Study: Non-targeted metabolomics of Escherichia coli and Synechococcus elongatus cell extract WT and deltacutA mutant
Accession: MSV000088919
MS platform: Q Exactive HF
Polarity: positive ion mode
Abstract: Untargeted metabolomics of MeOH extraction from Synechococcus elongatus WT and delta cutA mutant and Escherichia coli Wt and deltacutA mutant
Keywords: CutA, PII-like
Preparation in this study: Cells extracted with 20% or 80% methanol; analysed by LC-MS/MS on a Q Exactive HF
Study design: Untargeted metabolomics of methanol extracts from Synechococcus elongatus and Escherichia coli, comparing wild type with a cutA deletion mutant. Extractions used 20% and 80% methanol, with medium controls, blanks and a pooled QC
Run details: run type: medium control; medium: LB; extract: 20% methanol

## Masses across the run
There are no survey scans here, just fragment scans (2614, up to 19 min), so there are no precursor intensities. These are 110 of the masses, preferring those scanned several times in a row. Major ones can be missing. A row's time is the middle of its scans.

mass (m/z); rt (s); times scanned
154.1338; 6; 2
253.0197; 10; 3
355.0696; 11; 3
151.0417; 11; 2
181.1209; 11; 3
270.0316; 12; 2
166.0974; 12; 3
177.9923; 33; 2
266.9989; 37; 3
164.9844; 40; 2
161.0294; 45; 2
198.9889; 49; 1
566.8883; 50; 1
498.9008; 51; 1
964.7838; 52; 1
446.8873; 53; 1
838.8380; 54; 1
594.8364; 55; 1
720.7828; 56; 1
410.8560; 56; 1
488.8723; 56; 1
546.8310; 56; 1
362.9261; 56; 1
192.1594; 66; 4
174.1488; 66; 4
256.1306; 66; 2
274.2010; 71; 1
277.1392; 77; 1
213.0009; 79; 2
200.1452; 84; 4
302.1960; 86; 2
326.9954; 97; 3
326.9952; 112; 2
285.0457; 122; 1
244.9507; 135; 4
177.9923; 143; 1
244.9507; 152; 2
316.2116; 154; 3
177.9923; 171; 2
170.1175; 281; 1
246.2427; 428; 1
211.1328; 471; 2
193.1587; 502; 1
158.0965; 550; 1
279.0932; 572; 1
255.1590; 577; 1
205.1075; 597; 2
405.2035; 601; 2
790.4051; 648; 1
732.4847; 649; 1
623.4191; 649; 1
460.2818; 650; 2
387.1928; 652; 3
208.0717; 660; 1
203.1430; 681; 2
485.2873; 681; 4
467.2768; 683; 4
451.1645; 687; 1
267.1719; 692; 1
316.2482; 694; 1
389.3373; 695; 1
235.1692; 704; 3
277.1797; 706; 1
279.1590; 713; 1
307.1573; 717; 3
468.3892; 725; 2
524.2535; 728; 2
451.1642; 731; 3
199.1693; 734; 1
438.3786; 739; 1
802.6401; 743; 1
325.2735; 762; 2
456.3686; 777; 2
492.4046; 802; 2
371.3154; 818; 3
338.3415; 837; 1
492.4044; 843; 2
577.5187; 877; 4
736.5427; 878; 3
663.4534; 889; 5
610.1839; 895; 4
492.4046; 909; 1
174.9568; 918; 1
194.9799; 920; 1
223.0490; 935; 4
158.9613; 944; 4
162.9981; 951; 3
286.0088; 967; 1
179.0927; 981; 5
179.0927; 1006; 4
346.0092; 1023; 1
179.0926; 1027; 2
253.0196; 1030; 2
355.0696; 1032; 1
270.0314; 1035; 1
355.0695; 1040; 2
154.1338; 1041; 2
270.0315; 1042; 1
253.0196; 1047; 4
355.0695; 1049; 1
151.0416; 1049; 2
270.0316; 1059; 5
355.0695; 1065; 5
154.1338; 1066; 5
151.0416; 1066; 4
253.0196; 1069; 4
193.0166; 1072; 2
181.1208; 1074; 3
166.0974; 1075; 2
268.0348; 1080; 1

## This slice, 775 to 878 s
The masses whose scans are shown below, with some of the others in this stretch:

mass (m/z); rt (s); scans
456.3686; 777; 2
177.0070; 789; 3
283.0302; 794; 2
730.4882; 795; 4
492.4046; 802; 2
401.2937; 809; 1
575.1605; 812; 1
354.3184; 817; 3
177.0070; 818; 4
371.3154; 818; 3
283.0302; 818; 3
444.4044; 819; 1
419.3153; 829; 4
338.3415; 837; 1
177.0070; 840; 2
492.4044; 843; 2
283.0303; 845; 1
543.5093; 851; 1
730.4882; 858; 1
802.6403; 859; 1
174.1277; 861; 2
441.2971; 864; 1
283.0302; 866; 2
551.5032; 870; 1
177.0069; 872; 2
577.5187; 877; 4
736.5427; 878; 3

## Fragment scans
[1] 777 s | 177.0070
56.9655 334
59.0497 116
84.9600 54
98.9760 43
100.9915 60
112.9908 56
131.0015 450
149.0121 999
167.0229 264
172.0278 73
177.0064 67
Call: Reads as calcium adduct ion (CaC4H9O5+). Confidence 0.97.

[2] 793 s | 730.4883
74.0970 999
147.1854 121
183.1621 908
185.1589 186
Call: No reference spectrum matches. Formula candidates: C42H68NO9+ 0.39. Low-mass fragments fit 74.0970 C4H12N+.

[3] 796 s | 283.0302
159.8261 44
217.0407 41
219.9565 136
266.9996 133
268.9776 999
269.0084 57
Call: Reads as iron adduct ion (FeC8H19O5S+). Confidence 0.52.

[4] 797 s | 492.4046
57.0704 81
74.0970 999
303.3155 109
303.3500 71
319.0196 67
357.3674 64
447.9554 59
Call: Tentative composition C30H54NO4+. Confidence 0.66.

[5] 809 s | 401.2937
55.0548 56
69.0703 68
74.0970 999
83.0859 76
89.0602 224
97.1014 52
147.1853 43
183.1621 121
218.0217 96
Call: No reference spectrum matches. No formula scored well. Low-mass fragments fit 97.1014 C7H13+, 89.0602 C4H9O2+, 83.0859 C6H11+, 74.0970 C4H12N+, 69.0703 C5H9+.

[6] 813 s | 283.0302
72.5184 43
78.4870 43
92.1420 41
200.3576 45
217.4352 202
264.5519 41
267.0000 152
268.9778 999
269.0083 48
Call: Reads as iron adduct ion (FeC8H19O5S+). Confidence 0.52.

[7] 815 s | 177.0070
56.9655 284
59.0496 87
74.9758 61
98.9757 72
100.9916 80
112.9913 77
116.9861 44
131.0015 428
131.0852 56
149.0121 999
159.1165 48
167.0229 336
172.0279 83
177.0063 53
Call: Reads as calcium adduct ion (CaC4H9O5+). Confidence 0.97.

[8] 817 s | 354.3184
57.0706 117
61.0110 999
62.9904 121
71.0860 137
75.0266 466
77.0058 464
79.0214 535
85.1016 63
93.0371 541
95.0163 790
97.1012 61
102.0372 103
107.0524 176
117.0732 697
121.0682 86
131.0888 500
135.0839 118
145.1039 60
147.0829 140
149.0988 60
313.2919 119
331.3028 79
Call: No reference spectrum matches. No formula scored well. Low-mass fragments fit 97.1012 C7H13+, 85.1016 C6H13+, 71.0860 C5H11+.

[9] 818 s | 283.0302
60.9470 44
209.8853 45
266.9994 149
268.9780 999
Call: Reads as inorganic or metal-containing ion. Confidence 0.65.

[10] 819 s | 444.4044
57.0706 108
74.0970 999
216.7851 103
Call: Composition C26H54NO4+; not identified further. This scan alone may not settle the call. Confidence 0.93.
Possible structures for C26H53NO4 [M+H]+ (probability):
(1-hydroxy-3-octadecoxypropan-2-yl) N-butylcarbamate, CCCCCCCCCCCCCCCCCCOCC(CO)OC(=O)NCCCC: 0.16
something else: 0.84

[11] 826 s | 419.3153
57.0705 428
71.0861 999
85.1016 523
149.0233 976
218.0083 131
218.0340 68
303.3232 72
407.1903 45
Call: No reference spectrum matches. No formula scored well. Low-mass fragments fit 149.0233 C8H5O3+, 85.1016 C6H13+.

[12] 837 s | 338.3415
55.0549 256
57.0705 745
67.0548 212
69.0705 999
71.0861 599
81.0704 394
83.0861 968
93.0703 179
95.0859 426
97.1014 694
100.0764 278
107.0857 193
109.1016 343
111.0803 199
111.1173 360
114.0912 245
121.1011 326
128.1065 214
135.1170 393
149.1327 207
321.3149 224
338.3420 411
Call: Assigned ions: 83.0861 C6H11+, 69.0705 C5H9+. C22H44NO+; most likely C22H43NO as [M+H]+. No structure assigned. Confidence 0.92.

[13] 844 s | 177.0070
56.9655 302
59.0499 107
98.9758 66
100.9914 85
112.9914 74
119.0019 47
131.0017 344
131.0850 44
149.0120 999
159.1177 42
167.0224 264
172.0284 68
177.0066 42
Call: Reads as calcium adduct ion (CaC4H9O5+). Confidence 0.97.

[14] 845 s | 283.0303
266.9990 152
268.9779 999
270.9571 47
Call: Reads as inorganic or metal-containing ion. Confidence 0.80.

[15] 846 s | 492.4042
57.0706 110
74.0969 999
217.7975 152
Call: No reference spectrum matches. Formula candidates: C30H54NO4+ 0.59. If right, neutral C30H53NO4, [M+H]+. Low-mass fragments fit 74.0969 C4H12N+.

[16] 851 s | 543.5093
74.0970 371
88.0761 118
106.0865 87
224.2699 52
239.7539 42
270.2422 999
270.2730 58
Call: Assigned product ions: 270.2422 C16H32NO2+, 106.0865 C4H12NO2+, 88.0761 C4H10NO+, 74.0970 C4H12N+. C32H67N2O4+; most likely C32H63NO4 as [M+NH4]+. No structure assigned. Confidence 0.74.
Possible structures for C32H63NO4 [M+NH4]+ (probability):
CCCCCCCCCCCCCCCC(=O)OCCN(CCO)C(=O)CCCCCCCCCCC (in silico): 0.20
something else: 0.80

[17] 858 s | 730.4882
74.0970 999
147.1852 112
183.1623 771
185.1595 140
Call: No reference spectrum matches. Formula candidates: C42H68NO9+ 0.52. If right, neutral C42H67NO9, [M+H]+. Low-mass fragments fit 74.0970 C4H12N+.

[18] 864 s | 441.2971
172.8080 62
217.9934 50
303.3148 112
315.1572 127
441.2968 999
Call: Tentative composition C26H42NaO4+. This scan alone may not settle the call.

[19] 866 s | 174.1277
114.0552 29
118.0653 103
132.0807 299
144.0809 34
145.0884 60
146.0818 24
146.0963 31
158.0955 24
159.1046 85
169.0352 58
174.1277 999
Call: Likely 2,2,4-Trimethyl-1,2-dihydroquinoline, CC1=CC(C)(C)Nc2ccccc21 or a close isomer (C12H15N, [M+H]+). Confidence 0.74. Likely class: Quinolines and derivatives.
Possible structures for C12H15N [M+H]+ (probability):
2,2,4-Trimethyl-1,2-dihydroquinoline, CC1=CC(C)(C)Nc2ccccc21: 0.49
something else: 0.51

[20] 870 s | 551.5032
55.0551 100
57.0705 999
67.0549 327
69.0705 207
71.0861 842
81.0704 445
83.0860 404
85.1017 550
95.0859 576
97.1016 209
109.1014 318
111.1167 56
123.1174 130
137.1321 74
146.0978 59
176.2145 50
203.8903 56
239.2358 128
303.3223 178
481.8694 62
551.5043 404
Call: Tentative composition C35H67O4+.

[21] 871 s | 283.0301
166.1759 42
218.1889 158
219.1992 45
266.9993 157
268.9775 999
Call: Reads as inorganic or metal-containing ion. This scan alone may not settle the call. Confidence 0.78.

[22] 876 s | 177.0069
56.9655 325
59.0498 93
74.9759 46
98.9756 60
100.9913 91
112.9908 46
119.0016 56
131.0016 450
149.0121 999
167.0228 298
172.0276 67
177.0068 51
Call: Reads as calcium adduct ion (CaC4H9O5+). Confidence 0.97.

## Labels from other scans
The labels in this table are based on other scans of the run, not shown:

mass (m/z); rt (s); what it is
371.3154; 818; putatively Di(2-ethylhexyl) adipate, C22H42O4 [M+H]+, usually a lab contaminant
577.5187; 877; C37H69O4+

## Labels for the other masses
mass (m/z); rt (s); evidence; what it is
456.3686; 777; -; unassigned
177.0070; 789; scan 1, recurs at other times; probably a calcium adduct ion (perhaps background, or a peak's tail)
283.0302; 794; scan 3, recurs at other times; probably an iron adduct ion (perhaps background, or a peak's tail)
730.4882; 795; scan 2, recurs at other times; unassigned (perhaps background, or a peak's tail)
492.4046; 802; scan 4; tentatively C30H54NO4+
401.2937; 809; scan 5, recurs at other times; unassigned (perhaps background, or a peak's tail)
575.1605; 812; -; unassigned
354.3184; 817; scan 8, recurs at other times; unassigned (perhaps background, or a peak's tail)
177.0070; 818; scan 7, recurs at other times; probably a calcium adduct ion (perhaps background, or a peak's tail)
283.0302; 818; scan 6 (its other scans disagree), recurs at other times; probably an iron adduct ion (perhaps background, or a peak's tail)
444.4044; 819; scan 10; probably C26H54NO4+
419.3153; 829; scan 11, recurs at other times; unassigned (perhaps background, or a peak's tail)
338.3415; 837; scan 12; probably C22H43NO [M+H]+
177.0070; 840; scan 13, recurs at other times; probably a calcium adduct ion (perhaps background, or a peak's tail)
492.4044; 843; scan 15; unassigned
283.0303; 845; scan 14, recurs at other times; probably an inorganic or metal-containing ion (perhaps background, or a peak's tail)
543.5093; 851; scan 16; probably C32H63NO4 [M+NH4]+
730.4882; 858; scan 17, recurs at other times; unassigned (perhaps background, or a peak's tail)
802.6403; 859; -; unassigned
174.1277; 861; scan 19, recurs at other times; likely 2,2,4-Trimethyl-1,2-dihydroquinoline or an isomer, C12H15N [M+H]+, usually a lab contaminant (perhaps background, or a peak's tail)
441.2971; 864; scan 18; tentatively C26H42NaO4+
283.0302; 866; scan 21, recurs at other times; probably an inorganic or metal-containing ion (perhaps background, or a peak's tail)
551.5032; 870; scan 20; tentatively C35H67O4+
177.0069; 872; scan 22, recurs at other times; probably a calcium adduct ion (perhaps background, or a peak's tail)
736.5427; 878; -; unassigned